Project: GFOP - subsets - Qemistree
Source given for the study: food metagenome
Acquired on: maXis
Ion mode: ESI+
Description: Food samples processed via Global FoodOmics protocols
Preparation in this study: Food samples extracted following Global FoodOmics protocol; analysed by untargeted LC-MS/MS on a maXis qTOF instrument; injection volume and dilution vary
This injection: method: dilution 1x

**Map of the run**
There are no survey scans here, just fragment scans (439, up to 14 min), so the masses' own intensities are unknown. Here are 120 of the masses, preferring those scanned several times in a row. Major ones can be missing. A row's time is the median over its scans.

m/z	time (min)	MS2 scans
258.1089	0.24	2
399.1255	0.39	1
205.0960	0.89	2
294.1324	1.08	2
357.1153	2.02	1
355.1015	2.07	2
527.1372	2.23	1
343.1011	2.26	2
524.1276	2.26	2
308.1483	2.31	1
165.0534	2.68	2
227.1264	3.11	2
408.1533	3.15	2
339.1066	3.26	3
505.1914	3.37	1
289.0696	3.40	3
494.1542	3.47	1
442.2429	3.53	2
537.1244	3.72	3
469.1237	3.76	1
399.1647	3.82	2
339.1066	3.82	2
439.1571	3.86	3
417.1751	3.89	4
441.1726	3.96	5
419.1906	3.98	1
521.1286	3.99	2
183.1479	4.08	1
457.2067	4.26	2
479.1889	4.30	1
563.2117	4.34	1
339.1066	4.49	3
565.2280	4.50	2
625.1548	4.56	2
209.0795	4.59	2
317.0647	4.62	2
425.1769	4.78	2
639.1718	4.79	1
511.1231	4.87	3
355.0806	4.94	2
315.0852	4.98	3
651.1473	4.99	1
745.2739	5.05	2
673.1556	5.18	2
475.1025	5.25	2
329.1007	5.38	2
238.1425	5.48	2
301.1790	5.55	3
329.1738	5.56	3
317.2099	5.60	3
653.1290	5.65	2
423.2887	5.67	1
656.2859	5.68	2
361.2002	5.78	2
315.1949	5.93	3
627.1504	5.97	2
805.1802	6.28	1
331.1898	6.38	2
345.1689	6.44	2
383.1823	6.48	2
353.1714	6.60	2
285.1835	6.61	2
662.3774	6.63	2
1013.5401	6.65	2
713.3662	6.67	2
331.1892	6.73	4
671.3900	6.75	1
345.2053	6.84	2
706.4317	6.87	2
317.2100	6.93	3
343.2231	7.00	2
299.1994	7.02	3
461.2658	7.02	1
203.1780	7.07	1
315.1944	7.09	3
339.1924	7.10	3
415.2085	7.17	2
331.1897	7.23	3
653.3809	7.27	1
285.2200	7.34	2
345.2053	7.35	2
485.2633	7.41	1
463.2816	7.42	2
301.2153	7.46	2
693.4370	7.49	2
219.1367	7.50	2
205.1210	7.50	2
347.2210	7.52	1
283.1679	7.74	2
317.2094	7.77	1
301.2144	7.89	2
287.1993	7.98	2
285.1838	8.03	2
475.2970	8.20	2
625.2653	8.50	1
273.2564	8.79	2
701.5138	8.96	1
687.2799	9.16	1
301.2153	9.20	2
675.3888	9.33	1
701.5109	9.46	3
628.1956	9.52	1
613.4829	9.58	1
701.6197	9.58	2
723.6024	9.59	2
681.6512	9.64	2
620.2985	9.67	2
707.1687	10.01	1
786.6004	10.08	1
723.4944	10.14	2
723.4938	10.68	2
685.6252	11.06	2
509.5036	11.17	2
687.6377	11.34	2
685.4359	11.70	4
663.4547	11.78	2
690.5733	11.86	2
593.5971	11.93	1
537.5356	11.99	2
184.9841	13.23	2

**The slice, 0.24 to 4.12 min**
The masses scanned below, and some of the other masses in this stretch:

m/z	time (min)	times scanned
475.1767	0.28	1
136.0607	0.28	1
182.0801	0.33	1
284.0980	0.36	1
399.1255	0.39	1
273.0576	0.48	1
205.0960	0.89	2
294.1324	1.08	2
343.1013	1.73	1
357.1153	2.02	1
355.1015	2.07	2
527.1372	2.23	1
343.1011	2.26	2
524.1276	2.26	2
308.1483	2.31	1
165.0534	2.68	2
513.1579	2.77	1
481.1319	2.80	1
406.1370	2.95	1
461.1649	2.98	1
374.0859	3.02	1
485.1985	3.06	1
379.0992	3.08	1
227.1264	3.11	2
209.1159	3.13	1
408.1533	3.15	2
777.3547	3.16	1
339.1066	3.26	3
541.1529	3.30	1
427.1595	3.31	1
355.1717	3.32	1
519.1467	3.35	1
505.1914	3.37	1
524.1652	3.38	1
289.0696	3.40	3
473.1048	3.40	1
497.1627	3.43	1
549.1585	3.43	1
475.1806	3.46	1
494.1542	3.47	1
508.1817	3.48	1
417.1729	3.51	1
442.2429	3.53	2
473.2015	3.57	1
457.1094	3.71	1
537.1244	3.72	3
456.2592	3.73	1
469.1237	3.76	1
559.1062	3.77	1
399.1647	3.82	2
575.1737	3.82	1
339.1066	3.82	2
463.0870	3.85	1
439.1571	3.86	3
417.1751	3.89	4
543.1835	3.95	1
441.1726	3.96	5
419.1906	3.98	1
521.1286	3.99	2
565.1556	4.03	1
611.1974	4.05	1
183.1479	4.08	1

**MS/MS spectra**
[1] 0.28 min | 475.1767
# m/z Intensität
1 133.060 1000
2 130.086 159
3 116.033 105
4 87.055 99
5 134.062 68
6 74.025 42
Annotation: Small ions: 116.033 C4H6NO3+, 87.055 C3H7N2O+.

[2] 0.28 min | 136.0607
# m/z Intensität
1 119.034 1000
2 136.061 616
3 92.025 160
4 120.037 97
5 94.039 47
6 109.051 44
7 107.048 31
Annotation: Composition C5H6N5+; not identified further.
Peaks: 92.025 C4H2N3+ | 94.039 C4H4N3+ | 109.051 C4H5N4+ | 119.034 C5H3N4+ | 136.061 C5H6N5+ (precursor)

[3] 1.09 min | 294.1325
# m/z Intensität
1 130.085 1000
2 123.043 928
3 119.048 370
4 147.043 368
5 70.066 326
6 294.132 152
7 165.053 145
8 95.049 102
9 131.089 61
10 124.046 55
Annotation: Composition C15H20NO5+; not identified further.
Peaks: 70.066 C4H8N+ | 95.049 C6H7O+ | 119.048 C8H7O+ | 123.043 C7H7O2+ | 130.085 C6H12NO2+ | 147.043 C9H7O2+ | 165.053 C9H9O3+ | 294.132 C15H20NO5+ (precursor)

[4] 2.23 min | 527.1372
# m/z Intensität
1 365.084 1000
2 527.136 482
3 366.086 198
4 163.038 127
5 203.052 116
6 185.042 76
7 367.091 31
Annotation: Tentatively 6-Caffeoylsucrose, O=C(C=Cc1ccc(O)c(O)c1)OCC1OC(OC2(CO)OC(CO)C(O)C2O)C(O)C(O)C1O or a related isomer (C21H28O14, [M+Na]+). Likely class: Cinnamic acids and derivatives.
Candidates for C21H28O14 [M+Na]+, with the chance of each: 6-Caffeoylsucrose, O=C(C=Cc1ccc(O)c(O)c1)OCC1OC(OC2(CO)OC(CO)C(O)C2O)C(O)C(O)C1O, p=18% | O=C(C=Cc1ccc(O)c(O)c1)OC1C(CO)OC(OC2(CO)OC(CO)C(O)C2O)C(O)C1O, p=11% | not listed, p=71%
Peaks: 163.038 C9H7O3+ | 203.052 C6H12NaO6+ | 527.136 C21H28NaO14+ (precursor)

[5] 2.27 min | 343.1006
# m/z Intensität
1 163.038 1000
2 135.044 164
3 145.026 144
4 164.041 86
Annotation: Tentatively Caffeic acid hexoside, O=C(C=Cc1ccc(O)c(O)c1)OC1OC(CO)C(O)C(O)C1O or a related isomer (C15H18O9, [M+H]+). Likely class: Cinnamic acids and derivatives.
Peaks: 135.044 C8H7O2+ | 145.026 C9H5O2+ | 163.038 C9H7O3+

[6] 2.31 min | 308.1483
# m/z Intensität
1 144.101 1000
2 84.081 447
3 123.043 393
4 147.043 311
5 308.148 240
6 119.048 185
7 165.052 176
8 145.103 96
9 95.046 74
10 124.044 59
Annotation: Ion C16H22NO5+, likely [M+H]+ of C16H21NO5; structure open.
Peaks: 84.081 C5H10N+ | 119.048 C8H7O+ | 123.043 C7H7O2+ | 144.101 C7H14NO2+ | 147.043 C9H7O2+ | 165.052 C9H9O3+ | 308.148 C16H22NO5+ (precursor)

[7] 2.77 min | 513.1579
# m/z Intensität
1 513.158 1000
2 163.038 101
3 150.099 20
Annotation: Ion C21H30NaO13+, likely [M+Na]+ of C21H30O13; structure open. This ion alone may not settle the call.
Peaks: 163.038 C9H7O3+ | 513.158 C21H30NaO13+ (precursor)

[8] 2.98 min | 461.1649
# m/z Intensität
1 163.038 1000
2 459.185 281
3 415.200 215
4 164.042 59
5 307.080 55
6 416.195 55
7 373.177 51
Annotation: Ion C20H29O12+, likely [M+H]+ of C20H28O12; structure open. Likely class: Fatty Acyls. A better scan would help confirm this.
Candidates for C20H28O12 [M+H]+, with the chance of each: O=C(C=Cc1ccc(O)cc1)OCC1OC(OCC(O)C(O)C(O)CO)C(O)C(O)C1O (in silico), p=19% | not listed, p=81%
Peaks: 163.038 C9H7O3+

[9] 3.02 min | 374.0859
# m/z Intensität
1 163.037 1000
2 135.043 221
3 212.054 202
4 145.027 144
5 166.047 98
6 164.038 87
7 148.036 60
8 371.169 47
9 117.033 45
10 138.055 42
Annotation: Ion C18H16NO8+, likely [M+H]+ of C18H15NO8; structure open.
Peaks: 117.033 C8H5O+ | 135.043 C8H7O2+ | 138.055 C7H8NO2+ | 145.027 C9H5O2+ | 163.037 C9H7O3+ | 166.047 C8H8NO3+ | 212.054 C9H10NO5+

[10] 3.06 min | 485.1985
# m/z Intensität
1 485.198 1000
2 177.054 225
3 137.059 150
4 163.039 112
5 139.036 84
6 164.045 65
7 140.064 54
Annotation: Ion C21H34NaO11+, likely [M+Na]+ of C21H34O11; structure open. A better scan would help confirm this.
Peaks: 137.059 C8H9O2+ | 139.036 C5H8NaO3+ | 163.039 C9H7O3+ | 177.054 C10H9O3+ | 485.198 C21H34NaO11+ (precursor)

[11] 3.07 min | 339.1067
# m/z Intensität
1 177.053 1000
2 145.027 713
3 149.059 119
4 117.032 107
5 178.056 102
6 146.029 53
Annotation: Tentatively HY-N2723, COc1cc(C=CC(=O)OCC2OC(O)C(O)C(O)C2O)ccc1O or a related isomer (C16H20O9, [M+H-H2O]+). Likely class: Cinnamic acids and derivatives.
Candidates for C16H20O9 [M+H-H2O]+, with the chance of each: HY-N2723, COc1cc(C=CC(=O)OCC2OC(O)C(O)C(O)C2O)ccc1O, p=19% | Feruloyl Hexoside, COc1cc(C=CC(=O)OC2OC(CO)C(O)C(O)C2O)ccc1O, p=14% | not listed, p=67%
Peaks: 117.032 C8H5O+ | 145.027 C9H5O2+ | 149.059 C9H9O2+ | 177.053 C10H9O3+

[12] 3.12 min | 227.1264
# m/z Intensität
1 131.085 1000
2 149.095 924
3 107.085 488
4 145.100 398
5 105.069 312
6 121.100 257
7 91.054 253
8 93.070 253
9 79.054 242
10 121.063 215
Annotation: [M+H]+ of 12-hydroxyjasmonic acid (C12H18O4); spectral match. O=C(O)CC1CCC(=O)C1CC=CCCO. (Lipids and lipid-like molecules / Fatty Acyls).
Peaks: 79.054 C6H7+ | 91.054 C7H7+ | 93.070 C7H9+ | 105.069 C8H9+ | 107.085 C8H11+ | 121.063 C8H9O+ | 121.100 C9H13+ | 131.085 C10H11+ | 145.100 C11H13+ | 149.095 C10H13O+

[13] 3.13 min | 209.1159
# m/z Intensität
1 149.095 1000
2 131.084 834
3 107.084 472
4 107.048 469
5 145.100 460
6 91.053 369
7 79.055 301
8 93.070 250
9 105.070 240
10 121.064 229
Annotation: Elutes with scan 12, and the two masses fit one molecule, C12H18O4, as [M+H]+ there and [M+H-H2O]+ here. The ion is then C12H17O3+.
Peaks: 79.055 C6H7+ | 91.053 C7H7+ | 93.070 C7H9+ | 105.070 C8H9+ | 107.048 C7H7O+ | 107.084 C8H11+ | 121.064 C8H9O+ | 131.084 C10H11+ | 145.100 C11H13+ | 149.095 C10H13O+

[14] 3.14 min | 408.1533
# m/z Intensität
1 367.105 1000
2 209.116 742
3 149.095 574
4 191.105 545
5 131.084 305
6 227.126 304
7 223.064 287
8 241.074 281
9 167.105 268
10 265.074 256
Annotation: Not annotated.

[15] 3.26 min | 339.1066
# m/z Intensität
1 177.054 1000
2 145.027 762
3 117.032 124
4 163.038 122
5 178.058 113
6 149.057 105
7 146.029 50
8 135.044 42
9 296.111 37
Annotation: Composition C16H19O8+; not identified further. Likely class: Cinnamic acids and derivatives.
Peaks: 117.032 C8H5O+ | 135.044 C8H7O2+ | 145.027 C9H5O2+ | 149.057 C9H9O2+ | 163.038 C9H7O3+ | 177.054 C10H9O3+

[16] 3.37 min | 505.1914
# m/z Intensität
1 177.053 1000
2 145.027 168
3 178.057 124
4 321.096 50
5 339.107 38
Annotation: Ion C22H33O13+, likely [M+H]+ of C22H32O13; structure open.
Candidates for C22H32O13 [M+H]+, with the chance of each: COc1cc(C=CC(=O)OCC2OC(OCC(O)C(O)C(O)C(C)O)C(O)C(O)C2O)ccc1O (in silico), p=20% | not listed, p=80%
Peaks: 145.027 C9H5O2+ | 177.053 C10H9O3+

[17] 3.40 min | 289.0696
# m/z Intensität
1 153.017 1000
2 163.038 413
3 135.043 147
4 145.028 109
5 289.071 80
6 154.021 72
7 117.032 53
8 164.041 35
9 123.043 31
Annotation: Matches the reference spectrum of Eriodictyol. Formula C15H12O6, ion [M+H]+, structure O=C1CC(c2ccc(O)c(O)c2)Oc2cc(O)cc(O)c21. Alternative with the same formula: O=C1c2cc(O)cc(O)c2OCC1c1ccc(O)c(O)c1.
Peaks: 117.032 C8H5O+ | 123.043 C7H7O2+ | 135.043 C8H7O2+ | 145.028 C9H5O2+ | 153.017 C7H5O4+ | 163.038 C9H7O3+ | 289.071 C15H13O6+ (precursor)

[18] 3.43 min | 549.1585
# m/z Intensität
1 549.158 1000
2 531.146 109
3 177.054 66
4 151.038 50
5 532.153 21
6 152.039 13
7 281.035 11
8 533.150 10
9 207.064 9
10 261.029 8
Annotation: Appears at about the same time as scan 16, and the two masses fit one molecule, C22H32O13, as [M+H]+ there and [M+2Na-H]+ here. Going by this scan only: Tentative formulas, best first: C19H34O16P+, score 0.09. Mass differences fit H2O to 531.146.

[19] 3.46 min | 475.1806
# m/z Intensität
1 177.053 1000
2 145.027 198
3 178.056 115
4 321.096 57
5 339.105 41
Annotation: Ion C21H31O12+, likely [M+H]+ of C21H30O12; structure open.
Peaks: 145.027 C9H5O2+ | 177.053 C10H9O3+ | 339.105 C16H19O8+

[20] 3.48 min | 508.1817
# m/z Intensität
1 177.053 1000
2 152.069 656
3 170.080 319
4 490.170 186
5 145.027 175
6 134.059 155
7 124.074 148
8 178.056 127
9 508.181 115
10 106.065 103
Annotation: Ion C24H30NO11+, likely [M+H]+ of C24H29NO11; structure open.
Candidates for C24H29NO11 [M+H]+, with the chance of each: COc1cc(C=CC(=O)OCC2OC(OCc3cnc(C)c(O)c3CO)C(O)C(O)C2O)ccc1O (in silico), p=17% | not listed, p=83%
Peaks: 106.065 C7H8N+ | 124.074 C7H10NO+ | 134.059 C8H8NO+ | 145.027 C9H5O2+ | 152.069 C8H10NO2+ | 170.080 C8H12NO3+ | 177.053 C10H9O3+ | 490.170 C24H28NO10+ | 508.181 C24H30NO11+ (precursor)

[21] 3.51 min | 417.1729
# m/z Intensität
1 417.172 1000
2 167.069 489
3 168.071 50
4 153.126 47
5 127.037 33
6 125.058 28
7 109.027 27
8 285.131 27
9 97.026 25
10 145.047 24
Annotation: Ion C19H29O10+, likely [M+H]+ of C19H28O10; structure open. A better scan would help confirm this.
Peaks: 109.027 C6H5O2+ | 125.058 C7H9O2+ | 127.037 C6H7O3+ | 153.126 C10H17O+ | 167.069 C9H11O3+ | 285.131 C14H21O6+ | 417.172 C19H29O10+ (precursor)

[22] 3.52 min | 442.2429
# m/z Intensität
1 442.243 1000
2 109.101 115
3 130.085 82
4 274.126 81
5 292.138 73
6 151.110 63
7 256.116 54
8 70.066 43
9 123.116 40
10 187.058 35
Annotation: Tentative formulas, best first: C22H36NO8+, score 0.78. If C22H36NO8+: peaks explained: 292.138 C12H22NO7+, 274.126 C12H20NO6+, 256.116 C12H18NO5+, 187.058 C8H11O5+, 151.110 C10H15O+, 130.085 C6H12NO2+, 123.116 C9H15+, 109.101 C8H13+, 70.066 C4H8N+.

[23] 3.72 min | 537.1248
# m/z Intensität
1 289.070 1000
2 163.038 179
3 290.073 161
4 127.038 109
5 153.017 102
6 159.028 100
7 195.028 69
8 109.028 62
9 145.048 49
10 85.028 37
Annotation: Tentatively O=C(O)CC(=O)OCC1OC(Oc2cc(O)c3c(c2)OC(c2ccc(O)c(O)c2)CC3=O)C(O)C(O)C1O or a related isomer (C24H24O14, [M+H]+). Likely class: Flavonoids.
Candidates for C24H24O14 [M+H]+, with the chance of each: O=C(O)CC(=O)OCC1OC(Oc2cc(O)c3c(c2)OC(c2ccc(O)c(O)c2)CC3=O)C(O)C(O)C1O, p=38% | O=C(O)CC(=O)OCC1OC(Oc2cc(O)cc3c2C(=O)CC(c2ccc(O)c(O)c2)O3)C(O)C(O)C1O (in silico), p=6% | not listed, p=56%
Peaks: 109.028 C6H5O2+ | 127.038 C6H7O3+ | 145.048 C6H9O4+ | 153.017 C7H5O4+ | 159.028 C6H7O5+ | 163.038 C9H7O3+ | 195.028 C9H7O5+ | 289.070 C15H13O6+

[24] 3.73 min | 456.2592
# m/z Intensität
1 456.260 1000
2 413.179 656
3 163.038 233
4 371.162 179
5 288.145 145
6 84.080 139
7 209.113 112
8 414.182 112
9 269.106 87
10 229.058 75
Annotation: Small ions: 84.080 C5H10N+. Commonly read as 84.080 (lysine or pipecolate immonium), though other structures fit.

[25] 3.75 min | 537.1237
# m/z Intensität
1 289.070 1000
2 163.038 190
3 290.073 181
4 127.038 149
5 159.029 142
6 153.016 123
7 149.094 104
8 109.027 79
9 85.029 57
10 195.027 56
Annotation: Tentatively O=C(O)CC(=O)OCC1OC(Oc2cc(O)c3c(c2)OC(c2ccc(O)c(O)c2)CC3=O)C(O)C(O)C1O or a related isomer (C24H24O14, [M+H]+). Likely class: Flavonoids.
Candidates for C24H24O14 [M+H]+, with the chance of each: O=C(O)CC(=O)OCC1OC(Oc2cc(O)c3c(c2)OC(c2ccc(O)c(O)c2)CC3=O)C(O)C(O)C1O, p=38% | O=C(O)CC(=O)OCC1OC(Oc2cc(O)cc3c2C(=O)CC(c2ccc(O)c(O)c2)O3)C(O)C(O)C1O (in silico), p=6% | not listed, p=56%
Peaks: 85.029 C4H5O2+ | 109.027 C6H5O2+ | 127.038 C6H7O3+ | 149.094 C10H13O+ | 153.016 C7H5O4+ | 159.029 C6H7O5+ | 163.038 C9H7O3+ | 195.027 C9H7O5+ | 289.070 C15H13O6+

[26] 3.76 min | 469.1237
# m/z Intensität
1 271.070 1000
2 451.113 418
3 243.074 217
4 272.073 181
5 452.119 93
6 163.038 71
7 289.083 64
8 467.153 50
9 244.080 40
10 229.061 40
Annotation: Tentative formulas, best first: C20H25N2O9S+, score 0.27; C23H21N2O9+, score 0.14. Mass differences fit H2O to 451.113.

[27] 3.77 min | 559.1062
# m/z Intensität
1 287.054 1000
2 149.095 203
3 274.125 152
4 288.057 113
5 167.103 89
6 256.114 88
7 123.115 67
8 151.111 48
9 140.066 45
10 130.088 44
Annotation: Comes out with scan 23, and together they fit one molecule, C24H24O14, as [M+H]+ there and [M+Na]+ here. Tentatively O=C(O)CC(=O)OCC1OC(Oc2cc(O)c3c(c2)OC(c2ccc(O)c(O)c2)CC3=O)C(O)C(O)C1O or a related isomer (C24H24O14, [M+Na]+). Likely class: Flavonoids. This ion alone may not settle the call.
Peaks: 149.095 C10H13O+ | 151.111 C10H15O+ | 167.103 C8H16NaO2+ | 287.054 C15H11O6+

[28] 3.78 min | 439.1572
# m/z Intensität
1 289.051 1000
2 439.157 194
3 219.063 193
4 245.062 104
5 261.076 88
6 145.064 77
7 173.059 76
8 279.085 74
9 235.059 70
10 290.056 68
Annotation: Ion C19H28NaO10+, likely [M+Na]+ of C19H28O10; structure open. A better scan would help confirm this.
Peaks: 145.064 C10H9O+ | 173.059 C11H9O2+ | 219.063 C12H11O4+ | 235.059 C12H11O5+ | 279.085 C14H15O6+ | 439.157 C19H28NaO10+ (precursor)

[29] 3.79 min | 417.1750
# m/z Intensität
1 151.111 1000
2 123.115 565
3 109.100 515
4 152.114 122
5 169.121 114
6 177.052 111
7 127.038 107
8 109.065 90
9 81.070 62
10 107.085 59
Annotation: Appears at about the same time as scan 28, and together they fit one molecule, C19H28O10, as [M+Na]+ there and [M+H]+ here. So this ion is probably C19H29O10+.
Peaks: 81.070 C6H9+ | 107.085 C8H11+ | 109.065 C7H9O+ | 109.100 C8H13+ | 123.115 C9H15+ | 127.038 C6H7O3+ | 151.111 C10H15O+ | 169.121 C10H17O2+ | 177.052 C10H9O3+

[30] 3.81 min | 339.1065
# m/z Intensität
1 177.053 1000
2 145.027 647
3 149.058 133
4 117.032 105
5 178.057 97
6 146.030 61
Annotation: Tentatively HY-N2723, COc1cc(C=CC(=O)OCC2OC(O)C(O)C(O)C2O)ccc1O or a related isomer (C16H20O9, [M+H-H2O]+).
Candidates for C16H20O9 [M+H-H2O]+, with the chance of each: HY-N2723, COc1cc(C=CC(=O)OCC2OC(O)C(O)C(O)C2O)ccc1O, p=19% | Feruloyl Hexoside, COc1cc(C=CC(=O)OC2OC(CO)C(O)C(O)C2O)ccc1O, p=14% | not listed, p=67%
Peaks: 117.032 C8H5O+ | 145.027 C9H5O2+ | 149.058 C9H9O2+ | 177.053 C10H9O3+

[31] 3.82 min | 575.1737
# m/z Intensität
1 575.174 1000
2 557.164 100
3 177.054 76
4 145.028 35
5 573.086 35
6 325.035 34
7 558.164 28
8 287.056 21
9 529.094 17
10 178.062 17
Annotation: Ion formula probably C28H31O13+.
Candidates, with the chance of each: COC(=O)C1(O)CC(O)C(OC(=O)C=Cc2ccc(OC)c(O)c2)C(OC(=O)C=Cc2cc(O)c(O)c(OC)c2)C1 as [M+H]+ (in silico), p=7% | C=CC1C(OC2OC(CO)C(OC(=O)C=Cc3ccc(O)c(OC)c3)C(O)C2OC(C)=O)OC=C2C(=O)OCCC21O as [M+H-H2O]+, p=3% | not listed, p=90%
Peaks: 145.028 C9H5O2+ | 177.054 C10H9O3+ | 325.035 C10H13O12+ | 557.164 C28H29O12+ | 575.174 C28H31O13+ (precursor)

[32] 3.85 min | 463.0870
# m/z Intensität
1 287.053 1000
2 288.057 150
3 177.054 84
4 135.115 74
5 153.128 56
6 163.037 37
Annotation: Composition C21H19O12+; not identified further. Likely class: Flavonoids.
Candidates, with the chance of each: O=C(O)C1OC(Oc2cc3c(O)cc(O)cc3[o+]c2-c2ccc(O)c(O)c2)C(O)C(O)C1O as [M]+, p=10% | O=C(O)C1OC(Oc2cc(O)c3cc(O)c(-c4ccc(O)c(O)c4)[o+]c3c2)C(O)C(O)C1O as [M]+, p=5% | Luteolin 7-glucuronide, O=C(O)C1OC(Oc2cc(O)c3c(=O)cc(-c4ccc(O)c(O)c4)oc3c2)C(O)C(O)C1O as [M+H]+, p=4% | not listed, p=81%
Peaks: 177.054 C10H9O3+ | 287.053 C15H11O6+

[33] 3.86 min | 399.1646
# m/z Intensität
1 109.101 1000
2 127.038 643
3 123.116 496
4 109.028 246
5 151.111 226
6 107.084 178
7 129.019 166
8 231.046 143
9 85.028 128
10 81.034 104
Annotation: Composition C19H27O9+; not identified further.
Peaks: 81.034 C5H5O+ | 85.028 C4H5O2+ | 107.084 C8H11+ | 109.028 C6H5O2+ | 109.101 C8H13+ | 123.116 C9H15+ | 127.038 C6H7O3+ | 151.111 C10H15O+ | 231.046 C9H11O7+

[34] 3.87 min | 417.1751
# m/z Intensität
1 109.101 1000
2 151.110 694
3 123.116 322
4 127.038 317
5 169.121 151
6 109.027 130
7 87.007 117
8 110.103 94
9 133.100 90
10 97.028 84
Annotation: Appears at about the same time as scan 28, and together they fit one molecule, C19H28O10, as [M+Na]+ there and [M+H]+ here. That would make the ion C19H29O10+.
Peaks: 87.007 C3H3O3+ | 97.028 C5H5O2+ | 109.027 C6H5O2+ | 109.101 C8H13+ | 123.116 C9H15+ | 127.038 C6H7O3+ | 133.100 C10H13+ | 151.110 C10H15O+ | 169.121 C10H17O2+

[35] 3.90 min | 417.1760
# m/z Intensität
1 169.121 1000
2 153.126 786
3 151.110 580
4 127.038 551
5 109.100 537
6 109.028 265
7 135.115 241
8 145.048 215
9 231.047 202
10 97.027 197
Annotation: Appears at about the same time as scan 28, and together they fit one molecule, C19H28O10, as [M+Na]+ there and [M+H]+ here. That would make the ion C19H29O10+.
Peaks: 97.027 C5H5O2+ | 109.028 C6H5O2+ | 109.100 C8H13+ | 127.038 C6H7O3+ | 135.115 C10H15+ | 145.048 C6H9O4+ | 151.110 C10H15O+ | 153.126 C10H17O+ | 169.121 C10H17O2+ | 231.047 C9H11O7+

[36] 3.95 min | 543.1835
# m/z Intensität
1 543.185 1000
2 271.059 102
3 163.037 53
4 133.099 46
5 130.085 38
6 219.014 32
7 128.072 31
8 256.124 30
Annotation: Ion formula probably C26H32NaO11+. A better scan would help confirm this.
Candidates for C26H32O11 [M+Na]+, with the chance of each: Dehydrodiconiferyl alcohol 4-O-beta-D-glucopyranoside, COc1cc(C2Oc3c(OC)cc(C=CCO)cc3C2CO)ccc1OC1OC(CO)C(O)C(O)C1O, p=19% | Matairesinoside, COc1cc(CC2COC(=O)C2Cc2ccc(OC3OC(CO)C(O)C(O)C3O)c(OC)c2)ccc1O, p=8% | Symplocosin, COc1cc(C2OCC3C(c4ccc(OC5OC(CO)C(O)C(O)C5O)c(OC)c4)OCC23)ccc1O, p=6% | not listed, p=67%
Peaks: 133.099 C10H13+ | 271.059 C15H11O5+ | 543.185 C26H32NaO11+ (precursor)

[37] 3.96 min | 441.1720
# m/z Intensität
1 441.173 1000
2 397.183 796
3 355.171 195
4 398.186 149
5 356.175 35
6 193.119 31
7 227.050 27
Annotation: Ion C19H30NaO10+, likely [M+Na]+ of C19H30O10; structure open.
Peaks: 355.171 C16H28NaO7+ | 397.183 C18H30NaO8+ | 441.173 C19H30NaO10+ (precursor)

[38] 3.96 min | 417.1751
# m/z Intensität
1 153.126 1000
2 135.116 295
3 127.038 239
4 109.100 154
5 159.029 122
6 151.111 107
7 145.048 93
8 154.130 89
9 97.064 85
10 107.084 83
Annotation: Comes out with scan 28, and the two masses fit one molecule, C19H28O10, as [M+Na]+ there and [M+H]+ here. So this ion is probably C19H29O10+.
Peaks: 97.064 C6H9O+ | 107.084 C8H11+ | 109.100 C8H13+ | 127.038 C6H7O3+ | 135.116 C10H15+ | 145.048 C6H9O4+ | 151.111 C10H15O+ | 153.126 C10H17O+ | 159.029 C6H7O5+

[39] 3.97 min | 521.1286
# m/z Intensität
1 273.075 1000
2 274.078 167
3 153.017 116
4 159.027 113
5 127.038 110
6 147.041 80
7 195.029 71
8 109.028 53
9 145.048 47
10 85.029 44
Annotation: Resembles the [M+H]+ spectrum of Luteolin 7-O-(6''-malonylglucoside) (O=C(O)CC(=O)OCC1OC(Oc2cc(O)c3c(=O)cc(-c4ccc(O)c(O)c4)oc3c2)C(O)C(O)C1O, m/z 535.1082); the precursor differs by +H2 -O. So [M+H]+ of C24H24O13. Likely change: a carbonyl reduced to CH2. The formula is firmer than the structure.
Peaks: 85.029 C4H5O2+ | 109.028 C6H5O2+ | 127.038 C6H7O3+ | 145.048 C6H9O4+ | 159.027 C6H7O5+ | 273.075 C15H13O5+

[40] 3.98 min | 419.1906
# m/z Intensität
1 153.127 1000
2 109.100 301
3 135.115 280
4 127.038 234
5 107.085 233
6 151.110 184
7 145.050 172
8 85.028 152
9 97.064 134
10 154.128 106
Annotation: Appears at about the same time as scan 37, and together they fit one molecule, C19H30O10, as [M+Na]+ there and [M+H]+ here. So this ion is probably C19H31O10+.
Candidates for C19H30O10 [M+H]+, with the chance of each: CC(C)C1=CC(OC2OC(COC(=O)CC(=O)O)C(O)C(O)C2O)C(C)(O)CC1, p=13% | CC(C)C1=C(OC2OC(COC(=O)CC(=O)O)C(O)C(O)C2O)CC(C)(O)CC1, p=5% | not listed, p=82%
Peaks: 85.028 C4H5O2+ | 97.064 C6H9O+ | 107.085 C8H11+ | 109.100 C8H13+ | 127.038 C6H7O3+ | 135.115 C10H15+ | 145.050 C6H9O4+ | 151.110 C10H15O+ | 153.127 C10H17O+

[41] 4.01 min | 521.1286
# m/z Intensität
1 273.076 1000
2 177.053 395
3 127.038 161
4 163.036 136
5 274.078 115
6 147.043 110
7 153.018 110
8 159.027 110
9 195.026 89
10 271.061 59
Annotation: Ion formula probably C24H25O13+.
Candidates for C24H24O13 [M+H]+, with the chance of each: O=C(O)CC(=O)OCC1OC(Oc2cc(O)c3c(c2)OC(c2ccc(O)cc2)CC3=O)C(O)C(O)C1O, p=12% | not listed, p=88%
Peaks: 127.038 C6H7O3+ | 147.043 C9H7O2+ | 153.018 C7H5O4+ | 159.027 C6H7O5+ | 163.036 C9H7O3+ | 177.053 C10H9O3+ | 195.026 C9H7O5+ | 271.061 C15H11O5+ | 273.076 C15H13O5+

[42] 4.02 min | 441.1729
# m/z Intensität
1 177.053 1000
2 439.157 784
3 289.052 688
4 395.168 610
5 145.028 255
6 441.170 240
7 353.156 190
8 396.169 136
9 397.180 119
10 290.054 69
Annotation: Ion C19H30NaO10+, likely [M+Na]+ of C19H30O10; structure open. A better scan would help confirm this.
Candidates for C19H30O10 [M+Na]+, with the chance of each: CC(C)C1=CC(OC2OC(COC(=O)CC(=O)O)C(O)C(O)C2O)C(C)(O)CC1, p=14% | C=CC(C)(O)CCC=C(C)COC1OC(COC(=O)CC(=O)O)C(O)C(O)C1O (in silico), p=4% | not listed, p=82%
Peaks: 145.028 C9H5O2+ | 177.053 C10H9O3+ | 395.168 C18H28NaO8+ | 397.180 C18H30NaO8+ | 441.170 C19H30NaO10+ (precursor)

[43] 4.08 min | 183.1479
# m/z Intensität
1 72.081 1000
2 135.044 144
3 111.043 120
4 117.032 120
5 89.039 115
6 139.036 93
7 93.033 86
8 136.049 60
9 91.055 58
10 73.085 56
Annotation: Ion formula probably C10H19N2O+. A better scan would help confirm this.
Peaks: 72.081 C4H10N+ | 89.039 C7H5+ | 91.055 C7H7+ | 93.033 C6H5O+

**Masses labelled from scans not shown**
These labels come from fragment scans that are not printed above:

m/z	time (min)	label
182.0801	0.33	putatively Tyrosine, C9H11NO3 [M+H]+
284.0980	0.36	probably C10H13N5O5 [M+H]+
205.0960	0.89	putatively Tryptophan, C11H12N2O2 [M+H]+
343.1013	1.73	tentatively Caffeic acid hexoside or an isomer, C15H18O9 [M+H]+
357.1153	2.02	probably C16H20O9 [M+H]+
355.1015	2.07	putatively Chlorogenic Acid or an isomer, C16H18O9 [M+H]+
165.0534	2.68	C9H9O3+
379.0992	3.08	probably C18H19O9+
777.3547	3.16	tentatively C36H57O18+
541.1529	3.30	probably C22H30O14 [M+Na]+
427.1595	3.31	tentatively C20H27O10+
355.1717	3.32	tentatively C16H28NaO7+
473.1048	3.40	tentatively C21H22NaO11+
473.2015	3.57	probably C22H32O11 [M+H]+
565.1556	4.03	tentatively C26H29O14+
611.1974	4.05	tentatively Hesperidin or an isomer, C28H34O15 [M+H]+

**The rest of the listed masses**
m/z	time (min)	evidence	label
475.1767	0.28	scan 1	unknown
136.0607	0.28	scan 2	C5H6N5+
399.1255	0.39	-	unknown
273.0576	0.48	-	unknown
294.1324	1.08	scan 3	C15H20NO5+
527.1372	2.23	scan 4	tentatively 6-Caffeoylsucrose or an isomer, C21H28O14 [M+Na]+
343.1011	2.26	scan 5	tentatively Caffeic acid hexoside or an isomer, C15H18O9 [M+H]+
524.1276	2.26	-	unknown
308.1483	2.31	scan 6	probably C16H21NO5 [M+H]+
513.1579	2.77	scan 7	probably C21H30O13 [M+Na]+
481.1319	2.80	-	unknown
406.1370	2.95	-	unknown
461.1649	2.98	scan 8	probably C20H28O12 [M+H]+
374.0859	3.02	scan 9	probably C18H15NO8 [M+H]+
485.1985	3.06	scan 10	probably C21H34O11 [M+Na]+
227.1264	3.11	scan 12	putatively 12-hydroxyjasmonic acid, C12H18O4 [M+H]+
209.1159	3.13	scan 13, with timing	probably [M+H-H2O]+ of the molecule that gives 227.1264 (putatively 12-hydroxyjasmonic acid)
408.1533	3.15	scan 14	unknown
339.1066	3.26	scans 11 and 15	tentatively HY-N2723 or an isomer, C16H20O9 [M+H-H2O]+
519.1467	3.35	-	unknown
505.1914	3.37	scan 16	probably C22H32O13 [M+H]+
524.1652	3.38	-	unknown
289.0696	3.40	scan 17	putatively Eriodictyol or an isomer, C15H12O6 [M+H]+
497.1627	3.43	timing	probably [M+Na]+ of the molecule that gives 475.1806 (C21H30O12)
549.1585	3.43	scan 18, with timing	probably [M+2Na-H]+ of the molecule that gives 505.1914 (C22H32O13)
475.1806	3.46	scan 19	probably C21H30O12 [M+H]+
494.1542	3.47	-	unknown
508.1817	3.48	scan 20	probably C24H29NO11 [M+H]+
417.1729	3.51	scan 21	probably C19H28O10 [M+H]+
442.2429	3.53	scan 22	unknown
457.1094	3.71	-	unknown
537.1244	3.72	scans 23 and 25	tentatively O=C(O)CC(=O)OCC1OC(Oc2cc(O)c3c(c2)OC(c2ccc(O)c(O)c2)CC3=O)C(O)C(O)C1O or an isomer, C24H24O14 [M+H]+
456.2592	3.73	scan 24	unknown
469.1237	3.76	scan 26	unknown
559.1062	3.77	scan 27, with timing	probably [M+Na]+ of the molecule that gives 537.1244 (C24H24O14)
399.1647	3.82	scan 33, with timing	probably [M+H-H2O]+ of the molecule that gives 417.1751 (C19H28O10)
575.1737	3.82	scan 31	tentatively C28H31O13+
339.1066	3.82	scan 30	tentatively HY-N2723 or an isomer, C16H20O9 [M+H-H2O]+
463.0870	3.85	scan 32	C21H19O12+
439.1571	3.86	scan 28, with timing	probably [M+Na]+ of the molecule that gives 417.1751 (C19H28O10)
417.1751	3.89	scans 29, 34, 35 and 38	probably C19H28O10 [M+H]+
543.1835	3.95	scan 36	tentatively C26H32NaO11+
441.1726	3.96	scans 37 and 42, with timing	probably [M+Na]+ of the molecule that gives 419.1906 (C19H30O10)
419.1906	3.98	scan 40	probably C19H30O10 [M+H]+
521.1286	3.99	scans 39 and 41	probably C24H24O13 [M+H]+
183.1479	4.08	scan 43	tentatively C10H19N2O+

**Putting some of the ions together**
- At 3.11 min, 2 masses probably come from one molecule, putatively 12-hydroxyjasmonic acid (C12H18O4): 227.1264 [M+H]+ and 209.1159 [M+H-H2O]+.
- At 3.37 min, 2 masses probably come from one molecule, C22H32O13: 505.1914 [M+H]+ and 549.1585 [M+2Na-H]+.
- At 3.46 min, 2 masses probably come from one molecule, C21H30O12: 475.1806 [M+H]+ and 497.1627 [M+Na]+.
- At 3.72 min, 2 masses probably come from one molecule, tentatively O=C(O)CC(=O)OCC1OC(Oc2cc(O)c3c(c2)OC(c2ccc(O)c(O)c2)CC3=O)C(O)C(O)C1O or an isomer (C24H24O14): 537.1244 [M+H]+ and 559.1062 [M+Na]+.
- At 3.89 min, 3 masses probably come from one molecule, C19H28O10: 417.1751 [M+H]+, 439.1571 [M+Na]+ and 399.1647 [M+H-H2O]+.
- At 3.98 min, 2 masses probably come from one molecule, C19H30O10: 419.1906 [M+H]+ and 441.1726 [M+Na]+.